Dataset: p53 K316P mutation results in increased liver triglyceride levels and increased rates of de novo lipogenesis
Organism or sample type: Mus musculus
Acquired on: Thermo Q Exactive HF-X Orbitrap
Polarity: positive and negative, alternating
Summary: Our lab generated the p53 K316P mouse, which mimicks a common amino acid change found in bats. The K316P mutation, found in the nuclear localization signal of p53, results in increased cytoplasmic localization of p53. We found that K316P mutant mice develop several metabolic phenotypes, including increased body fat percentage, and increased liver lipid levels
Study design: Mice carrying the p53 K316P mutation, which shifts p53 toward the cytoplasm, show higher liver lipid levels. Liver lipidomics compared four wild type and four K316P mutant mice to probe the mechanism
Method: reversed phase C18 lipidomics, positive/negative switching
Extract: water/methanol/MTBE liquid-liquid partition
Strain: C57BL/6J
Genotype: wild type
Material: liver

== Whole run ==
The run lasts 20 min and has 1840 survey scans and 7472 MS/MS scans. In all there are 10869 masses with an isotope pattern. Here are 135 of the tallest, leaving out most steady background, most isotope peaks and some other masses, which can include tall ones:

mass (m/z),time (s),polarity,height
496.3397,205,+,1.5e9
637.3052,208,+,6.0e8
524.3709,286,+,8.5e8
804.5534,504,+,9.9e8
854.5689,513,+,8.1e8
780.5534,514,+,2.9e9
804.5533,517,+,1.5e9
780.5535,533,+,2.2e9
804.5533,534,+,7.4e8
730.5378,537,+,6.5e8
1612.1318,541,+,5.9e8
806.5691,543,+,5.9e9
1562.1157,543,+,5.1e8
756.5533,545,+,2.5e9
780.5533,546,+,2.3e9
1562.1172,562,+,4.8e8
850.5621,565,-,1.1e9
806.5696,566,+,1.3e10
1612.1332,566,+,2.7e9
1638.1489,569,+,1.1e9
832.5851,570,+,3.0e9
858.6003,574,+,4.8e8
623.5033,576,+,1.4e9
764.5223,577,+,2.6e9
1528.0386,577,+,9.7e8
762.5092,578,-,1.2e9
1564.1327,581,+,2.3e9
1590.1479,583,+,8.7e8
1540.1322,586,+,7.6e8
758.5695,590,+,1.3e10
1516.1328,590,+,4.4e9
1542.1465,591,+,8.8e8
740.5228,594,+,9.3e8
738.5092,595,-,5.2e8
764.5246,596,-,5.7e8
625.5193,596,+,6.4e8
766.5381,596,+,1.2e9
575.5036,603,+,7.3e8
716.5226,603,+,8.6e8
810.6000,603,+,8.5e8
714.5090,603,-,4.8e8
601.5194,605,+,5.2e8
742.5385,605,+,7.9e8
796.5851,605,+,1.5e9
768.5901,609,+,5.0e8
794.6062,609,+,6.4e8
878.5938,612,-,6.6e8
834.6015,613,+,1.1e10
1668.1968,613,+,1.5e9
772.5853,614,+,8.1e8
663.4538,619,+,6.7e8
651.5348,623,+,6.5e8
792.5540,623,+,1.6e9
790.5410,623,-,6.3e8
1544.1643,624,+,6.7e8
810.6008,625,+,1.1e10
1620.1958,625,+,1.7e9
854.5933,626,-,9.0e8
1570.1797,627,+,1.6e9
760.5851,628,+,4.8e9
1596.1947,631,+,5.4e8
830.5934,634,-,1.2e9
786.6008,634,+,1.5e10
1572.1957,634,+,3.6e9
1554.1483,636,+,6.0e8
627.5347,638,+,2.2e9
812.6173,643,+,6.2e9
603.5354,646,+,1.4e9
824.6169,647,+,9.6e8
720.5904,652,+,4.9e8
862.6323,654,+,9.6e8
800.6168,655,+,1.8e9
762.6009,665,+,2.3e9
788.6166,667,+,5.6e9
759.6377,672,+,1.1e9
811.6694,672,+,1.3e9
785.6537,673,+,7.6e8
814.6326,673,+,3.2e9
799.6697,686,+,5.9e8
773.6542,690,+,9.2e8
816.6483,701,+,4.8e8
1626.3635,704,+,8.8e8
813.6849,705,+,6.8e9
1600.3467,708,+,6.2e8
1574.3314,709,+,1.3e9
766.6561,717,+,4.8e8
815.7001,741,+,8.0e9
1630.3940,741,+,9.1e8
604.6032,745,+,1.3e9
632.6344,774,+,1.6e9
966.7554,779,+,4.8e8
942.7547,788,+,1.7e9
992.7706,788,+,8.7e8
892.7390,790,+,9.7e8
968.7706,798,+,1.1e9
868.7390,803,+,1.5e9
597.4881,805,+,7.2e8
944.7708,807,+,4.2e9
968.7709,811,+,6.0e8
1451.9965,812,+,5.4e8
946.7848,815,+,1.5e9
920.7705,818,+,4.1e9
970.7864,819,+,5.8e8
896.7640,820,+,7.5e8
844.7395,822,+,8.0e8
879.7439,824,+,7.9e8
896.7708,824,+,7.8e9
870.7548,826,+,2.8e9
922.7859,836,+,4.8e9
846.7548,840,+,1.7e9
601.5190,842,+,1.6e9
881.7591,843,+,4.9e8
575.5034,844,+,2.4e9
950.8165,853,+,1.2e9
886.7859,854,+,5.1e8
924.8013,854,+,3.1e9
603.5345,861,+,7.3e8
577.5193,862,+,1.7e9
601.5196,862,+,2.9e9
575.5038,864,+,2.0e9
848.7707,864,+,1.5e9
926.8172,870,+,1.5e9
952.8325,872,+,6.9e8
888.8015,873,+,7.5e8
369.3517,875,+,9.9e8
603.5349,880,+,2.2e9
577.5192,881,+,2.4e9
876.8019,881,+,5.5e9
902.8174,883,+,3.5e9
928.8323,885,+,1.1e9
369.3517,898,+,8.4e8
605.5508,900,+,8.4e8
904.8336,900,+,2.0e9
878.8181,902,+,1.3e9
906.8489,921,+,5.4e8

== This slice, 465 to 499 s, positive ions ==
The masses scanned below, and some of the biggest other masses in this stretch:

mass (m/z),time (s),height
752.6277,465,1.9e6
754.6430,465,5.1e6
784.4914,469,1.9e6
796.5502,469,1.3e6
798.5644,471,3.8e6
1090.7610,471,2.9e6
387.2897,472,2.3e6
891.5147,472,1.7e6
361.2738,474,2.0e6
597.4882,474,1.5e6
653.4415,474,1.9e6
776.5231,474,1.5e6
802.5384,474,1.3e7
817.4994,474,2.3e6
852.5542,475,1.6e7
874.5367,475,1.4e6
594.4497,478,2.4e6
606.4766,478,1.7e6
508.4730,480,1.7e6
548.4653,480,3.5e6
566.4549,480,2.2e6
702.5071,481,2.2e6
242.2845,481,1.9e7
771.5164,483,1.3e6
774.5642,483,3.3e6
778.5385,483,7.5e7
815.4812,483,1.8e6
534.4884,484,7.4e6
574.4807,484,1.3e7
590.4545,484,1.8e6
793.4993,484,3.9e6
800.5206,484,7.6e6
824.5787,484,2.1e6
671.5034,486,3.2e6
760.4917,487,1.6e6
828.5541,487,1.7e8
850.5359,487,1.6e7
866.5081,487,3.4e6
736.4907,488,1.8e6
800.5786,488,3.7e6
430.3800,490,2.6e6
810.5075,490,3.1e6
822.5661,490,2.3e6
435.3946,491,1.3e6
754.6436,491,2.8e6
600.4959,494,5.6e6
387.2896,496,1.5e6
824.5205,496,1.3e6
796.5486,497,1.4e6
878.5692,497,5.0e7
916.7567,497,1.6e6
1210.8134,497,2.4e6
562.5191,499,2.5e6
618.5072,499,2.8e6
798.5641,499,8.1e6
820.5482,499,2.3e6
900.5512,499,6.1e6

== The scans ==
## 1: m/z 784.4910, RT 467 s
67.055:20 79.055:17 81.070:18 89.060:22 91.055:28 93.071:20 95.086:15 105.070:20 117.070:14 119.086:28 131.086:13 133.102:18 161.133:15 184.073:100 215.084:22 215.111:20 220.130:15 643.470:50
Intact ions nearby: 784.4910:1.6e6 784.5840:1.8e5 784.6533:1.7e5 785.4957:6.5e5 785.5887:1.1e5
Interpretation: Precursor ion composition C45H71NO8P+; no structure assigned.
Fragment ions: 67.055 C5H7+; 79.055 C6H7+; 81.070 C6H9+; 91.055 C7H7+; 93.071 C7H9+; 95.086 C7H11+; 105.070 C8H9+; 117.070 C9H9+; 119.086 C9H11+; 131.086 C10H11+; 133.102 C10H13+; 161.133 C12H17+; 184.073 C5H15NO4P+; 215.084 C10H16O3P+

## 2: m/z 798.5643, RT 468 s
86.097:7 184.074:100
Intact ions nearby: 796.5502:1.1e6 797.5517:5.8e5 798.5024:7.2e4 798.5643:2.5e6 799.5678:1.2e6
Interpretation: [M+H]+ of PC 36:4;O, C44H80NO9P. (p = 0.98).
Fragment ions: 86.097 C5H12N+; 184.074 C5H15NO4P+

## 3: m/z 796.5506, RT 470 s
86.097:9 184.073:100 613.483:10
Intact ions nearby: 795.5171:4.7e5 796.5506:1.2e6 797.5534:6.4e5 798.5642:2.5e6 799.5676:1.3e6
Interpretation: C44H79NO9P+; most likely C44H78NO9P as [M+H]+. No structure assigned. (p = 0.78). Class: Glycerophospholipids.
Fragment ions: 86.097 C5H12N+; 184.073 C5H15NO4P+

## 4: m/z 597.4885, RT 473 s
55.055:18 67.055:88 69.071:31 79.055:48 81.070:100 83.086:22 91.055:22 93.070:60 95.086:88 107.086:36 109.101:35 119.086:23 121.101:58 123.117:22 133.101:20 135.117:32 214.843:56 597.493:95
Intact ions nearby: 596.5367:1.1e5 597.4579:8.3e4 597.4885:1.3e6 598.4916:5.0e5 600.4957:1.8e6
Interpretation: Ion formula probably C39H65O4+.
Fragment ions: 55.055 C4H7+; 67.055 C5H7+; 69.071 C5H9+; 79.055 C6H7+; 81.070 C6H9+; 83.086 C6H11+; 91.055 C7H7+; 93.070 C7H9+; 95.086 C7H11+; 107.086 C8H11+; 109.101 C8H13+; 119.086 C9H11+; 121.101 C9H13+; 123.117 C9H15+; 133.101 C10H13+; 135.117 C10H15+; 597.493 C39H65O4+ precursor

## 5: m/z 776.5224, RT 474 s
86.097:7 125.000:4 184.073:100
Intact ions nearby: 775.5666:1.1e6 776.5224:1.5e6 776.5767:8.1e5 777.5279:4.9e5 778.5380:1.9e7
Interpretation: PC 36:7, C44H74NO8P, [M+H]+; phosphatidylcholine by its class-specific fragments.
Fragment ions: 86.097 C5H12N+; 125.000 C2H6O4P+; 184.073 C5H15NO4P+

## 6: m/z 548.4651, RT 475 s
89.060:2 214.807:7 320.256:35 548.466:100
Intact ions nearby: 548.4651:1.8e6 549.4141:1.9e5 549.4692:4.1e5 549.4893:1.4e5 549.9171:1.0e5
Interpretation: C32H63NNaO4+; most likely C32H63NO4 as [M+Na]+. No structure assigned. (p = 0.75).
Fragment ions: 320.256 C18H35NNaO2+; 548.466 C32H63NNaO4+ precursor
Candidates for C32H63NO4 [M+Na]+, with the chance of each: CCCCCCCCCCCCCC(=O)OC(CCCCCCCCCCC)CC(=O)NCCCCO: 0.07; 2-(2-tetradecanoyloxyethylamino)ethyl tetradecanoate, CCCCCCCCCCCCCC(=O)OCCNCCOC(=O)CCCCCCCCCCCCC: 0.04; none of these: 0.89

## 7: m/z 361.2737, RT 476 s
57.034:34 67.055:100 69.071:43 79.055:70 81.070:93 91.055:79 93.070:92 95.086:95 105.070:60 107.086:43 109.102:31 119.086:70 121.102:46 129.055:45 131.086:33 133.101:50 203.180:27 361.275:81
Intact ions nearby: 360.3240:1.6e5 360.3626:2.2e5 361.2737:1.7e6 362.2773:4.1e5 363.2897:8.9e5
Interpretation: The ion is C23H37O3+. (p = 1.00).
Fragment ions: 57.034 C3H5O+; 67.055 C5H7+; 69.071 C5H9+; 79.055 C6H7+; 81.070 C6H9+; 91.055 C7H7+; 93.070 C7H9+; 95.086 C7H11+; 105.070 C8H9+; 107.086 C8H11+; 109.102 C8H13+; 119.086 C9H11+; 121.102 C9H13+; 129.055 C6H9O3+; 131.086 C10H11+; 133.101 C10H13+; 203.180 C15H23+; 361.275 C23H37O3+ precursor

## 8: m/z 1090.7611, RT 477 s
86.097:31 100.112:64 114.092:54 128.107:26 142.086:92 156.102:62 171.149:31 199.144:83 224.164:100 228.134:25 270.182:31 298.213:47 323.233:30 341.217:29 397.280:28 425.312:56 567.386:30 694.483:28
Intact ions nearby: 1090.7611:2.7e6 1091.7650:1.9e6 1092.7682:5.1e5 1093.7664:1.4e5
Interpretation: C55H100N11O11+; most likely C55H99N11O11 as [M+H]+. No structure assigned. (p = 0.78).
Fragment ions: 86.097 C5H12N+; 100.112 C6H14N+; 114.092 C6H12NO+; 128.107 C7H14NO+; 142.086 C7H12NO2+; 156.102 C8H14NO2+; 171.149 C9H19N2O+; 199.144 C10H19N2O2+; 224.164 C13H22NO2+; 228.134 C8H16N6O2+•; 270.182 C13H24N3O3+
Candidates for C55H99N11O11 [M+H]+, with the chance of each: CCC1NC(=O)CN(C)C(=O)C(C(C)C)N(C)C(=O)C(CC(C)C)N(C)C(=O)C(CC(C)C)N(C)C(=O)C(C)NC(=O)C(C)NC(=O)C(CC(C)C)N(C)C(=O)C(C(C)C)NC(=O)C(CC(C)C)N(C)C(=O)CN(C)C1=O: 0.17; none of these: 0.83

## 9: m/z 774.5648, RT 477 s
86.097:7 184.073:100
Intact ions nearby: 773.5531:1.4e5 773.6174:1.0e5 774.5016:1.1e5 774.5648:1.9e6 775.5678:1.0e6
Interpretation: C42H81NO9P+; most likely C42H80NO9P as [M+H]+. No structure assigned. (p = 0.84). Class: Glycerophospholipids.
Fragment ions: 86.097 C5H12N+; 184.073 C5H15NO4P+

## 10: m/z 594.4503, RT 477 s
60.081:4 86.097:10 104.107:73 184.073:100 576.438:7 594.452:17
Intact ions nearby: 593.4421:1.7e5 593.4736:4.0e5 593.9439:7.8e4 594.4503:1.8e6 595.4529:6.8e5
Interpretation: Fragments are those of a lysophosphatidylcholine. Mass fits LPC 23:0, C31H64NO7P, as [M+H]+.
Fragment ions: 60.081 C3H10N+; 86.097 C5H12N+; 104.107 C5H14NO+; 184.073 C5H15NO4P+; 594.452 C31H65NO7P+ precursor

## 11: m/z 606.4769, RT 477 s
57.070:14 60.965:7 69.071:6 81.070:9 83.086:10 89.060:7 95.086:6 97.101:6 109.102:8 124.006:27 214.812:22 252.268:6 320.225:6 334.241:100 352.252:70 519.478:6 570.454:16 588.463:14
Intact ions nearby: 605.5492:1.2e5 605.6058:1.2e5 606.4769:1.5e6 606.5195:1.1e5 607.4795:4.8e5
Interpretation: C33H68NO6S+; most likely C33H67NO6S as [M+H]+. No structure assigned.

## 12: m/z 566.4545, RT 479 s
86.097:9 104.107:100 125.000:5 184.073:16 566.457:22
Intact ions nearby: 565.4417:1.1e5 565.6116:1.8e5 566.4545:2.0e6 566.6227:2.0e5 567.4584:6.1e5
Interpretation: The ion is C30H65NO6P+. (p = 1.00). Class: Glycerophospholipids.
Fragment ions: 86.097 C5H12N+; 104.107 C5H14NO+; 125.000 C2H6O4P+; 184.073 C5H15NO4P+; 566.457 C30H65NO6P+ precursor

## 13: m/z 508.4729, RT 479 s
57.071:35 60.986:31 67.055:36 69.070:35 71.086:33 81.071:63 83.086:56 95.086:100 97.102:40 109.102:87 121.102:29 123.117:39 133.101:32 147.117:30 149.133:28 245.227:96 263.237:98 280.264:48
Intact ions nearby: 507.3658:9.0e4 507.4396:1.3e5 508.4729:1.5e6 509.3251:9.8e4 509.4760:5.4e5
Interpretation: Low-mass fragments fit 149.133 C11H17+, 147.117 C11H15+, 133.101 C10H13+, 123.117 C9H15+, 121.102 C9H13+, 109.102 C8H13+, 97.102 C7H13+, 95.086 C7H11+, 83.086 C6H11+, 81.071 C6H9+, 71.086 C5H11+, 69.070 C5H9+, 67.055 C5H7+, 57.071 C4H9+. No confident formula. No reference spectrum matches.

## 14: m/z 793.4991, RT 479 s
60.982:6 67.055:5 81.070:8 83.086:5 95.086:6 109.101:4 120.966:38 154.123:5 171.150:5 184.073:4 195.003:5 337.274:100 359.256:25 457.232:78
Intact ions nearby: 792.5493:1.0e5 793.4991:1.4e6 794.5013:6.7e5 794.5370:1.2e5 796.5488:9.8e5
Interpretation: Ion formula probably C42H75NaO10P+. This scan alone may not settle the call. (p = 0.72).
Fragment ions: 67.055 C5H7+; 81.070 C6H9+; 83.086 C6H11+; 95.086 C7H11+; 109.101 C8H13+; 195.003 C3H9NaO6P+; 337.274 C19H38NaO3+; 359.256 C21H36NaO3+

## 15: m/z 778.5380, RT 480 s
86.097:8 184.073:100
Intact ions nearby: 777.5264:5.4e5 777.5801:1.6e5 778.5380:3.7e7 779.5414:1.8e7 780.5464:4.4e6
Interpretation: C44H77NO8P+; most likely C44H76NO8P as [M+H]+. No structure assigned. (p = 0.97). Class: Glycerophospholipids.
Fragment ions: 86.097 C5H12N+; 184.073 C5H15NO4P+

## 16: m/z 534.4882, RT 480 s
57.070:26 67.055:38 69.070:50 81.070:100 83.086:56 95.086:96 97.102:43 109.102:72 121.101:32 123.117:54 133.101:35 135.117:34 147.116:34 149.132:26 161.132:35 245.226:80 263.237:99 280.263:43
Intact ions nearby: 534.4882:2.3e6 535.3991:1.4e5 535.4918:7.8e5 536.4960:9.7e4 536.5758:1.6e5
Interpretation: Ranked ion formulas (unconfirmed): C34H64NO3+, score 0.89. Top candidate: [M+H]+ of C34H63NO3. Assuming C34H64NO3+: peaks explained: 263.237 C18H31O+, 245.226 C18H29+, 161.132 C12H17+, 149.132 C11H17+, 147.116 C11H15+, 135.117 C10H15+, 133.101 C10H13+, 123.117 C9H15+, 121.101 C9H13+, 109.102 C8H13+, 97.102 C7H13+, 95.086 C7H11+, 83.086 C6H11+, 81.070 C6H9+, 69.070 C5H9+, 67.055 C5H7+, 57.070 C4H9+. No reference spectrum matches.

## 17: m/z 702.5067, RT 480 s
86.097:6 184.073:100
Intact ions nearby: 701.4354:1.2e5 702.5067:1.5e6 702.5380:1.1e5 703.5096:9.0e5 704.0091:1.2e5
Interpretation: Level 3: PC 30:2 | C38H72NO8P | [M+H]+.
Fragment ions: 86.097 C5H12N+; 184.073 C5H15NO4P+

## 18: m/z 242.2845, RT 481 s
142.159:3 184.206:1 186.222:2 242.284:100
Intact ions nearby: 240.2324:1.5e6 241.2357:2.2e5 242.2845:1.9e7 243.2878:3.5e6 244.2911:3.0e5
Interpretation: [M]+ of C16H36N; probably Tetrabutylammonium, CCCC[N+](CCCC)(CCCC)CCCC or a near isomer. (p = 0.88). Class: Organonitrogen compounds.
Fragment ions: 142.159 C9H20N+; 184.206 C12H26N+; 186.222 C12H28N+; 242.284 C16H36N+ precursor
Candidates for C16H36N [M]+, with the chance of each: Tetrabutylammonium, CCCC[N+](CCCC)(CCCC)CCCC: 0.48; none of these: 0.52

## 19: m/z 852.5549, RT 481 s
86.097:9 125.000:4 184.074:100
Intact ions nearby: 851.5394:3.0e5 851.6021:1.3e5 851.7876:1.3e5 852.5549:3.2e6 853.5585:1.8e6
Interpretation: [M+H]+ of PC 42:11, C50H78NO8P (rule-based lipid annotation). Only the total of carbons and double bonds is known.
Fragment ions: 86.097 C5H12N+; 125.000 C2H6O4P+; 184.074 C5H15NO4P+

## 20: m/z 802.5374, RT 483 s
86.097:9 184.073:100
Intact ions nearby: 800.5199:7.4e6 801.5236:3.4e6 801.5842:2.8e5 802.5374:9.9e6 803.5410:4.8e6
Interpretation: C46H77NO8P+; most likely C46H76NO8P as [M+H]+. No structure assigned. (p = 0.85). Class: Glycerophospholipids.
Fragment ions: 86.097 C5H12N+; 184.073 C5H15NO4P+

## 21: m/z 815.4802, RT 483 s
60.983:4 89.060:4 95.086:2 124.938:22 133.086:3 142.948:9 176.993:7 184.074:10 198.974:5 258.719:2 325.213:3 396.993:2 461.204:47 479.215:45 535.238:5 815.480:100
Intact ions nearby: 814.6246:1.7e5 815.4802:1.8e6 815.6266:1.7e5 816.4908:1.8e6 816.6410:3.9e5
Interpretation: Elutes with scan 14, and the two masses fit one molecule, C42H75O10P, as [M+Na]+ there and [M+2Na-H]+ here. Going by this scan only: Low-mass fragments fit 133.086 C6H13O3+, 89.060 C4H9O2+. No confident formula. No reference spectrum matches.

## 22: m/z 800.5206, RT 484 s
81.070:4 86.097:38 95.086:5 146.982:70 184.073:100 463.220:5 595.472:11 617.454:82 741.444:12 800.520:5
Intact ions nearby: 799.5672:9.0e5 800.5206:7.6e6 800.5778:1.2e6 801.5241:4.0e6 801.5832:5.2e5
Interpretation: Appears at about the same time as scan 15, and together they fit one molecule, C44H76NO8P, as [M+H]+ there and [M+Na]+ here. That would make the ion C44H76NNaO8P+.
Fragment ions: 81.070 C6H9+; 86.097 C5H12N+; 95.086 C7H11+; 146.982 C2H5NaO4P+; 800.520 C44H76NNaO8P+ precursor

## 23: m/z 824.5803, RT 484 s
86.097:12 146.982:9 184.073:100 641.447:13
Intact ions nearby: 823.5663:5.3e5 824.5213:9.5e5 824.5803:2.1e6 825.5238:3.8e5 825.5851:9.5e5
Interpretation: [M+H]+ of PC 38:5;O, C46H82NO9P. (p = 0.92).
Fragment ions: 86.097 C5H12N+; 184.073 C5H15NO4P+

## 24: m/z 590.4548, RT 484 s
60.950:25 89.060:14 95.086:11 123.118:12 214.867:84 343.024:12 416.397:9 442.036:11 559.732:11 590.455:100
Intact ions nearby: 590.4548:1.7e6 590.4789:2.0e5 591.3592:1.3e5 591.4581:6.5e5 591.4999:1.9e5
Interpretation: Low-mass fragments fit 95.086 C7H11+, 89.060 C4H9O2+. Possible markers: 89.060 (polyethylene glycol unit). No confident formula. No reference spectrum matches.

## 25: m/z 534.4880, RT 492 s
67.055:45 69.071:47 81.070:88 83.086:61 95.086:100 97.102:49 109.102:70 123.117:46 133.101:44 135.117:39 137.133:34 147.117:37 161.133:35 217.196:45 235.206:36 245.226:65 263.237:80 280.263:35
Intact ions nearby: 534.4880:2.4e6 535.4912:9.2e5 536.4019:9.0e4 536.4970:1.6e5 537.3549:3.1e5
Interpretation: Low-mass fragments fit 161.133 C12H17+, 147.117 C11H15+, 137.133 C10H17+, 135.117 C10H15+, 133.101 C10H13+, 123.117 C9H15+, 109.102 C8H13+, 97.102 C7H13+, 95.086 C7H11+, 83.086 C6H11+, 81.070 C6H9+, 69.071 C5H9+, 67.055 C5H7+. No confident formula. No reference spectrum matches.

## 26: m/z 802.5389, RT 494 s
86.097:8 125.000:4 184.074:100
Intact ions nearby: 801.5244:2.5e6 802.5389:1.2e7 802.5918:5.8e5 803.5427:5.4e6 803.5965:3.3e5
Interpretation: Level 3: PC 38:8 | C46H76NO8P | [M+H]+. Only the total of carbons and double bonds is known.
Fragment ions: 86.097 C5H12N+; 125.000 C2H6O4P+; 184.074 C5H15NO4P+

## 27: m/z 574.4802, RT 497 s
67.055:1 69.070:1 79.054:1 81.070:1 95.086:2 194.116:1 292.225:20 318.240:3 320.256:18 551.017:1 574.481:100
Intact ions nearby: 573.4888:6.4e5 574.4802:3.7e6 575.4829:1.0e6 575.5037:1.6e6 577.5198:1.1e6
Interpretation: Low-mass fragments fit 95.086 C7H11+, 81.070 C6H9+, 69.070 C5H9+, 67.055 C5H7+. No confident formula. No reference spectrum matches.

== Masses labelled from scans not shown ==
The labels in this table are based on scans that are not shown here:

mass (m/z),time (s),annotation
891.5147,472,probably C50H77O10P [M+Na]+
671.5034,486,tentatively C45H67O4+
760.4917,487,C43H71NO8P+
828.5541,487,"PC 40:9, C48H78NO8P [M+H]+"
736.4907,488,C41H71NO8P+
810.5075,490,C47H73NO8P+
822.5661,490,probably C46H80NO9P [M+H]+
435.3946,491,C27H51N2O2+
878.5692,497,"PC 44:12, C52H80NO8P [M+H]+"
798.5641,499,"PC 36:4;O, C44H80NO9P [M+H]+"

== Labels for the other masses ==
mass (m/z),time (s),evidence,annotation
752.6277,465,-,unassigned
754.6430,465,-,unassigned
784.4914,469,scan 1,C45H71NO8P+
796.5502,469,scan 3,probably C44H78NO9P [M+H]+
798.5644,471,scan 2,"PC 36:4;O, C44H80NO9P [M+H]+"
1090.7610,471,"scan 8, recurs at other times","probably C55H99N11O11 [M+H]+ (perhaps background, or a peak's tail)"
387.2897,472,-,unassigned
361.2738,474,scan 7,C23H37O3+
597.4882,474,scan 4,tentatively C39H65O4+
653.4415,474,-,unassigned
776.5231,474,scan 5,"PC 36:7, C44H74NO8P [M+H]+"
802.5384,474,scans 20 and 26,"PC 38:8, C46H76NO8P [M+H]+"
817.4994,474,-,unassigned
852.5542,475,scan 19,"PC 42:11, C50H78NO8P [M+H]+"
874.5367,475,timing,probably [M+Na]+ of the molecule that gives 852.5542 (PC 42:11)
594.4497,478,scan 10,"LPC 23:0, C31H64NO7P [M+H]+"
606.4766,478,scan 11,probably C33H67NO6S [M+H]+
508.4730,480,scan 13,unassigned
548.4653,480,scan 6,probably C32H63NO4 [M+Na]+
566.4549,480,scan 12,C30H65NO6P+
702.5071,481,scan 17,"PC 30:2, C38H72NO8P [M+H]+"
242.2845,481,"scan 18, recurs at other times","likely Tetrabutylammonium or an isomer, C16H36N [M]+, usually a lab contaminant (perhaps background, or a peak's tail)"
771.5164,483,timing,probably [M+H]+ of the molecule that gives 793.4993 (tentatively C42H75O10P)
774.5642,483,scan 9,probably C42H80NO9P [M+H]+
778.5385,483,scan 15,probably C44H76NO8P [M+H]+
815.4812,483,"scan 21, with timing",probably [M+2Na-H]+ of the molecule that gives 793.4993 (tentatively C42H75O10P)
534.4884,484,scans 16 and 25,unassigned
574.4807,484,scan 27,unassigned
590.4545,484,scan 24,unassigned
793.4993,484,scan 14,"tentatively C42H75NaO10P+, which with 771.5164 and 815.4812 fits [M+Na]+ of C42H75O10P"
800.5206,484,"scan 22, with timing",probably [M+Na]+ of the molecule that gives 778.5385 (C44H76NO8P)
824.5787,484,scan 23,"PC 38:5;O, C46H82NO9P [M+H]+"
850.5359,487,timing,probably [M+Na]+ of the molecule that gives 828.5541 (PC 40:9)
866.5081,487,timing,probably [M+K]+ of the molecule that gives 828.5541 (PC 40:9)
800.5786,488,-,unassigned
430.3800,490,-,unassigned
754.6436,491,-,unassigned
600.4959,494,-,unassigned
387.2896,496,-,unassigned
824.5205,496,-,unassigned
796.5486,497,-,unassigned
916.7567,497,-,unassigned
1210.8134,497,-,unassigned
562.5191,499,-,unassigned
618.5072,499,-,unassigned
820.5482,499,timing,probably [M+Na]+ of the molecule that gives 798.5641 (PC 36:4;O)
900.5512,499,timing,probably [M+Na]+ of the molecule that gives 878.5692 (PC 44:12)

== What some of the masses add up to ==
- At 475 s, 2 masses probably come from one molecule, PC 42:11 (C50H78NO8P): 852.5542 [M+H]+ and 874.5367 [M+Na]+.
- At 483 s, 2 masses probably come from one molecule, C44H76NO8P: 778.5385 [M+H]+ and 800.5206 [M+Na]+.
- At 484 s, 3 masses probably come from one molecule, C42H75O10P: 793.4993 [M+Na]+, 771.5164 [M+H]+ and 815.4812 [M+2Na-H]+.
- At 487 s, 3 masses probably come from one molecule, PC 40:9 (C48H78NO8P): 828.5541 [M+H]+, 850.5359 [M+Na]+ and 866.5081 [M+K]+.
- At 497 s, 2 masses probably come from one molecule, PC 44:12 (C52H80NO8P): 878.5692 [M+H]+ and 900.5512 [M+Na]+.
- At 499 s, 2 masses probably come from one molecule, PC 36:4;O (C44H80NO9P): 798.5641 [M+H]+ and 820.5482 [M+Na]+.